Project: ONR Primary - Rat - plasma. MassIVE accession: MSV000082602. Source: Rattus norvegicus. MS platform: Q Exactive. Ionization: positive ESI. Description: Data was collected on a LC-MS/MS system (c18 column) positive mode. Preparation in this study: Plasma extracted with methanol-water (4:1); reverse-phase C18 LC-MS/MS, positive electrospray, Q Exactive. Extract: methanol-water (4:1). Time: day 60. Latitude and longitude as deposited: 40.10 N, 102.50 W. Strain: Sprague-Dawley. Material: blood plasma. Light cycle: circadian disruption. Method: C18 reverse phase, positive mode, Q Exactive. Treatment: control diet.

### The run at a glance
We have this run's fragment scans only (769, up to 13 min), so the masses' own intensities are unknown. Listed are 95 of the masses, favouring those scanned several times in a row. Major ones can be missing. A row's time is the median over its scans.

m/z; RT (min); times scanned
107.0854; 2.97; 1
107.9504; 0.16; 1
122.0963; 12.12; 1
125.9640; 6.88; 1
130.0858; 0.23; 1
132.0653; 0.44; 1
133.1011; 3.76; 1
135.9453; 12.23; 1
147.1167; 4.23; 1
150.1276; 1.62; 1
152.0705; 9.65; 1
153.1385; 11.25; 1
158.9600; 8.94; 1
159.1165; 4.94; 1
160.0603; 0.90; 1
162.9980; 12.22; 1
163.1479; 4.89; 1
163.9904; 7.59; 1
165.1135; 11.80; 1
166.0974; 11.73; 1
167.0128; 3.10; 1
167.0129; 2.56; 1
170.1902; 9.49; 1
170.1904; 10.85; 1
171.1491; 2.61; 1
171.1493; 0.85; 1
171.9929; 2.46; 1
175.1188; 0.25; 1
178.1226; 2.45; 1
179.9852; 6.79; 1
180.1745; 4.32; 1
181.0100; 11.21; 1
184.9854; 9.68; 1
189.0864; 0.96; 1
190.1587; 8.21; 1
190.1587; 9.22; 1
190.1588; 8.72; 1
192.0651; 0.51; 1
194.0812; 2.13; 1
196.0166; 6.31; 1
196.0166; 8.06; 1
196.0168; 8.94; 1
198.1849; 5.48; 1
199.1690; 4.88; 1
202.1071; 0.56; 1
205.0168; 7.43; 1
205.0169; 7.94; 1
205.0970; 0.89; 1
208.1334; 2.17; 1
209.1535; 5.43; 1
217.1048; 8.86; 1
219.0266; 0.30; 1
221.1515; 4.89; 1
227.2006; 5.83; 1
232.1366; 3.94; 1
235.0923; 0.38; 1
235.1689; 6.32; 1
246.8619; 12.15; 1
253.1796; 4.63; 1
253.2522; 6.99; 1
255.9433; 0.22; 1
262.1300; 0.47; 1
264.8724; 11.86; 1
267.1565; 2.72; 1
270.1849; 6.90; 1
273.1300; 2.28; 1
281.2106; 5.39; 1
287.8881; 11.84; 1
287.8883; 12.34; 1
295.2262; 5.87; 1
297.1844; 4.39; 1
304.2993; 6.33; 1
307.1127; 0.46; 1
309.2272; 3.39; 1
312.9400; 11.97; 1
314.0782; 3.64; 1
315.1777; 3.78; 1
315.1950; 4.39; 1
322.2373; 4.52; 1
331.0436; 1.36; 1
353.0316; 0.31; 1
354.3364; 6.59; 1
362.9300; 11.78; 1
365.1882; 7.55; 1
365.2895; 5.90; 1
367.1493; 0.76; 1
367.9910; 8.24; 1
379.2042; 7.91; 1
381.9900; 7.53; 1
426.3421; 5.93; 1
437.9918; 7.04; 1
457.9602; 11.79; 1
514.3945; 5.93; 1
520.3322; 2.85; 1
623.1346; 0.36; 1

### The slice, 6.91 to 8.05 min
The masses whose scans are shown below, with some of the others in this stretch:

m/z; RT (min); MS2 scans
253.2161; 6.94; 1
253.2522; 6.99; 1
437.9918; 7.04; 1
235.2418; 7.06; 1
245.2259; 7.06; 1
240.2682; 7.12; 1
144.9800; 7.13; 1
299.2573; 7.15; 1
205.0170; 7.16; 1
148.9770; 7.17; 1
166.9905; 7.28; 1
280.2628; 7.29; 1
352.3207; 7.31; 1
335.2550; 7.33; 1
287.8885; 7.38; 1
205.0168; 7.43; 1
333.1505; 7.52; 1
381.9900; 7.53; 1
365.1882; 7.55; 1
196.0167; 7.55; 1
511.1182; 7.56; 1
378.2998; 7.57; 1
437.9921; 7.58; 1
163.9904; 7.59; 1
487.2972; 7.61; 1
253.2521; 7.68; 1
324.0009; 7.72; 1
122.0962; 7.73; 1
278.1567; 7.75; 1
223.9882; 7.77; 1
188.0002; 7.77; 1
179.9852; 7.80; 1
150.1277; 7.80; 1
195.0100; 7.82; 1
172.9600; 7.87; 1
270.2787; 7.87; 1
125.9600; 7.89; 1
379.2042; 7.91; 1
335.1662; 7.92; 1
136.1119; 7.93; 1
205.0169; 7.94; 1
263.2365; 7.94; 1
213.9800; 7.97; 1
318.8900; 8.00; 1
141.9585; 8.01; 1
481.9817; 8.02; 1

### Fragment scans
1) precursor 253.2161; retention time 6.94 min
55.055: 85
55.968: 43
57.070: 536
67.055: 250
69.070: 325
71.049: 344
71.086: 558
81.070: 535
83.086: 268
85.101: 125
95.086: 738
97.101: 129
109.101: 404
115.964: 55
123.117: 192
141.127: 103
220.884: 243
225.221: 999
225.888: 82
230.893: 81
Ion formula C16H29O2+; adduct and structure open. Class: Fatty Acyls.
Assigned peaks:
m/z 55.055 C4H7+
m/z 57.070 C4H9+
m/z 67.055 C5H7+
m/z 69.070 C5H9+
m/z 71.049 C4H7O+
m/z 71.086 C5H11+
m/z 81.070 C6H9+
m/z 83.086 C6H11+
m/z 85.101 C6H13+
m/z 95.086 C7H11+
m/z 97.101 C7H13+
m/z 109.101 C8H13+
m/z 123.117 C9H15+
m/z 141.127 C9H17O+
m/z 225.221 C15H29O+

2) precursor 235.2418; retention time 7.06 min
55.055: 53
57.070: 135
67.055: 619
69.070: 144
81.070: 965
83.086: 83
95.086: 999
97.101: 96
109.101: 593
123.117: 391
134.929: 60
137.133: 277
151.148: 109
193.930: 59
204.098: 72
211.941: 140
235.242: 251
Ion formula C17H31+; adduct and structure open.
Assigned peaks:
m/z 55.055 C4H7+
m/z 57.070 C4H9+
m/z 67.055 C5H7+
m/z 69.070 C5H9+
m/z 81.070 C6H9+
m/z 83.086 C6H11+
m/z 95.086 C7H11+
m/z 97.101 C7H13+
m/z 109.101 C8H13+
m/z 123.117 C9H15+
m/z 137.133 C10H17+
m/z 151.148 C11H19+
m/z 235.242 C17H31+ precursor
Possible structures (probability):
heptadeca-8,10-dien-7-ol, CCCCCCC=CC=CC(O)CCCCCC as [M+H-H2O]+, p=14%
heptadeca-9,11-dien-8-ol, CCCCCC=CC=CC(O)CCCCCCC as [M+H-H2O]+, p=14%
heptadeca-7,9-dien-6-ol, CCCCCCCC=CC=CC(O)CCCCC as [M+H-H2O]+, p=13%
3Z,6Z,9Z-Heptadecatriene, CCC=CCC=CCC=CCCCCCCC as [M+H]+, p=8%
other, p=51%

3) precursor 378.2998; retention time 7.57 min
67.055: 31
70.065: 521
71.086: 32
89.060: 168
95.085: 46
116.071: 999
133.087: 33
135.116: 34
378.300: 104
Ion formula C23H40NO3+; adduct and structure open. Class: Carboxylic acids and derivatives.
Assigned peaks:
m/z 70.065 C4H8N+
m/z 95.085 C7H11+
m/z 116.071 C5H10NO2+
m/z 378.300 C23H40NO3+ precursor

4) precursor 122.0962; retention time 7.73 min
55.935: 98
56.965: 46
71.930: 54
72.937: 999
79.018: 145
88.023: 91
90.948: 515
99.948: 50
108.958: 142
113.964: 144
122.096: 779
Best ion formula, uncertain: C8H12N+. Much of the strong signal is not assigned to this ion.

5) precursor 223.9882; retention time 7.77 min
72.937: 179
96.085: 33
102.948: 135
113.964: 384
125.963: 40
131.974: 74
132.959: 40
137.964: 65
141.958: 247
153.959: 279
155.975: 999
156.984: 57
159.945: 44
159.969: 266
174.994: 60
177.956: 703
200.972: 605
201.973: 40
Reads as inorganic or metal-containing ion.

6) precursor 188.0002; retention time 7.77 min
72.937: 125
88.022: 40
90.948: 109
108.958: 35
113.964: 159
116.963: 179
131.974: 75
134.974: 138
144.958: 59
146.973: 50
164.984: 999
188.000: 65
Reads as inorganic or metal-containing ion.

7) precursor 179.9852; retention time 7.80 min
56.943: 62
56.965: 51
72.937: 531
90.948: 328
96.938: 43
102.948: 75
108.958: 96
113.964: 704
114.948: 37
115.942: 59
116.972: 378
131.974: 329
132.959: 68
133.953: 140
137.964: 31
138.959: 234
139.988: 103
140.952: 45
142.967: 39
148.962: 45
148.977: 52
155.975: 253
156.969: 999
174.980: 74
Reads as iron adduct ion (FeC5H6N3O+).

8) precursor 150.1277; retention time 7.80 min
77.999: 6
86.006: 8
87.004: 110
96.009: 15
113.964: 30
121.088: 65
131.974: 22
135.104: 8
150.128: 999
Ion formula C10H16N+; adduct and structure open.

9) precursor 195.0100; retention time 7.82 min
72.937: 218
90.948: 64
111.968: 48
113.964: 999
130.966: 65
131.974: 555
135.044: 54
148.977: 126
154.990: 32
Reads as inorganic or metal-containing ion.

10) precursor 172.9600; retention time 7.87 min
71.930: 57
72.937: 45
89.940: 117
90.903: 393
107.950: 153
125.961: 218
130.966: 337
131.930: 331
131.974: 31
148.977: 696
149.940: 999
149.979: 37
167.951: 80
Reads as inorganic or metal-containing ion.

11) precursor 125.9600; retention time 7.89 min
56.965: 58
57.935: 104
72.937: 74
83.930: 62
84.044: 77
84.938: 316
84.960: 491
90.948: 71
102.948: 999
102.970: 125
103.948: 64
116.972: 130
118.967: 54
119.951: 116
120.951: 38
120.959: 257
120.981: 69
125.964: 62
Reads as inorganic or metal-containing ion.

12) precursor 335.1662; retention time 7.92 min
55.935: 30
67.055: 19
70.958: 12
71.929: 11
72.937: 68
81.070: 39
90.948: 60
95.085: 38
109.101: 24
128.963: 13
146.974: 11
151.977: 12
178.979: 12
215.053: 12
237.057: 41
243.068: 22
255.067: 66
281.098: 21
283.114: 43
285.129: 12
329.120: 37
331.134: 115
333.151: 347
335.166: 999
Reads as iron adduct ion (FeC18H31O2+).

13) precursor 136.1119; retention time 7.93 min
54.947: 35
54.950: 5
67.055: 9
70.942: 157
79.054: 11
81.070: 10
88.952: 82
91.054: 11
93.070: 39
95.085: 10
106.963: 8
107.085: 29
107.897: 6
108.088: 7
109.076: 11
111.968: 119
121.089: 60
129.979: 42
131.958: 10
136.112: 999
Ion formula C9H14N+; adduct and structure open.

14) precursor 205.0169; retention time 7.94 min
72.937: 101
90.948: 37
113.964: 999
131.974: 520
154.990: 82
Reads as inorganic or metal-containing ion.

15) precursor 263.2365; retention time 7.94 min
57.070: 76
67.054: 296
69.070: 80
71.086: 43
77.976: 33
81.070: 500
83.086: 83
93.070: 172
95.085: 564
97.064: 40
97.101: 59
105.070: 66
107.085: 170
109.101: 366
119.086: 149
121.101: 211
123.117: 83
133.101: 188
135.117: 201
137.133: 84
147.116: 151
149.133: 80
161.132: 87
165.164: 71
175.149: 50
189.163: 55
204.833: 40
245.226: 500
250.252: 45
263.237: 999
Ion formula C18H31O+; adduct and structure open. Class: Fatty Acyls.
Assigned peaks:
m/z 57.070 C4H9+
m/z 67.054 C5H7+
m/z 69.070 C5H9+
m/z 71.086 C5H11+
m/z 81.070 C6H9+
m/z 83.086 C6H11+
m/z 93.070 C7H9+
m/z 95.085 C7H11+
m/z 97.064 C6H9O+
m/z 97.101 C7H13+
m/z 105.070 C8H9+
m/z 107.085 C8H11+
m/z 109.101 C8H13+
m/z 119.086 C9H11+
m/z 121.101 C9H13+
m/z 123.117 C9H15+
m/z 133.101 C10H13+
m/z 135.117 C10H15+
m/z 137.133 C10H17+
m/z 147.116 C11H15+
m/z 149.133 C11H17+
m/z 161.132 C12H17+
m/z 165.164 C12H21+
m/z 175.149 C13H19+
m/z 189.163 C14H21+
m/z 245.226 C18H29+
m/z 263.237 C18H31O+ precursor

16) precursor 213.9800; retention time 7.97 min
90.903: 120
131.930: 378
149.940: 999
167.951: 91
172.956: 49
Reads as inorganic or metal-containing ion.

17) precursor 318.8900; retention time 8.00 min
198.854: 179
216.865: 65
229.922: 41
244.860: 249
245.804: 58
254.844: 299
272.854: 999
Reads as inorganic or metal-containing ion.

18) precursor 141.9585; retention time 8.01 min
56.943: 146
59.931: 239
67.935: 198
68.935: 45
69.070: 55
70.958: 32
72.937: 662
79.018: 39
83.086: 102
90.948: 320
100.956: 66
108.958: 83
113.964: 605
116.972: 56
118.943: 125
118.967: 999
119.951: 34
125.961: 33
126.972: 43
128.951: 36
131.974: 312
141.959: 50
Reads as inorganic or metal-containing ion.

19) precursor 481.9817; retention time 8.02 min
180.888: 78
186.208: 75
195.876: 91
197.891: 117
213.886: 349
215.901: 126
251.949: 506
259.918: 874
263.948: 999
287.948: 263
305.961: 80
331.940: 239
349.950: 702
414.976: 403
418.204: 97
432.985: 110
Reads as inorganic or metal-containing ion.

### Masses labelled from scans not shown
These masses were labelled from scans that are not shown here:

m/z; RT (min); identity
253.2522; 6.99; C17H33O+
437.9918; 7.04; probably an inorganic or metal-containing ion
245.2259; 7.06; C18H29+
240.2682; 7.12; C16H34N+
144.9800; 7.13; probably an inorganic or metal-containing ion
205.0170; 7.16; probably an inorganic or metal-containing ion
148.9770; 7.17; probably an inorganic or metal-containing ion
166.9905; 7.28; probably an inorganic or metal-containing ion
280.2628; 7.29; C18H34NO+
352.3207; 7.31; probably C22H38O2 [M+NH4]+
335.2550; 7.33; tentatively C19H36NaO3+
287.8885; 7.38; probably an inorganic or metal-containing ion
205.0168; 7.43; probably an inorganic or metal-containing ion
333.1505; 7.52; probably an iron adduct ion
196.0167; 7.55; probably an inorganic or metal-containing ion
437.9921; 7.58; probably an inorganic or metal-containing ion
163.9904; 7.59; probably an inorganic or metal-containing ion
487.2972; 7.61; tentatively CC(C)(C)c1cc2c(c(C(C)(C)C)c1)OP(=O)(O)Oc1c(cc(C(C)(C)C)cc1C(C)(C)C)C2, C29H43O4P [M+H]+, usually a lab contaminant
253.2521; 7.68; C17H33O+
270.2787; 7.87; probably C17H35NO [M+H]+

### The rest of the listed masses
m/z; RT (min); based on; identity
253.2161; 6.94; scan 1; C16H29O2+
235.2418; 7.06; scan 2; C17H31+
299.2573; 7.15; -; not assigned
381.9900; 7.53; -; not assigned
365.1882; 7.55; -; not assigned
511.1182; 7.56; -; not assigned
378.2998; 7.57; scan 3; C23H40NO3+
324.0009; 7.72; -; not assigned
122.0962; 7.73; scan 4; tentatively C8H12N+ (the spectrum may be mixed)
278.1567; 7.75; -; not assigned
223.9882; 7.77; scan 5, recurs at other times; probably an inorganic or metal-containing ion (perhaps background, or a peak's tail)
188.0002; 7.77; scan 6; probably an inorganic or metal-containing ion
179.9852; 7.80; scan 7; probably an iron adduct ion
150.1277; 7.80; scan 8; probably C10H16N+
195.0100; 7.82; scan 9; probably an inorganic or metal-containing ion
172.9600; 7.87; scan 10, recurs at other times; probably an inorganic or metal-containing ion (perhaps background, or a peak's tail)
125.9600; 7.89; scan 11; probably an inorganic or metal-containing ion
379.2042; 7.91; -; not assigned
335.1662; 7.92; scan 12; probably an iron adduct ion
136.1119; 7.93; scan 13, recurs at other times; probably C9H14N+ (perhaps background, or a peak's tail)
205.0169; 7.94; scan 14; probably an inorganic or metal-containing ion
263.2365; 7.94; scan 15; C18H31O+
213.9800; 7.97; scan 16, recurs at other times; probably an inorganic or metal-containing ion (perhaps background, or a peak's tail)
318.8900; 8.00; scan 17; probably an inorganic or metal-containing ion
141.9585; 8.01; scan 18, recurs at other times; probably an inorganic or metal-containing ion (perhaps background, or a peak's tail)
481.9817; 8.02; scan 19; probably an inorganic or metal-containing ion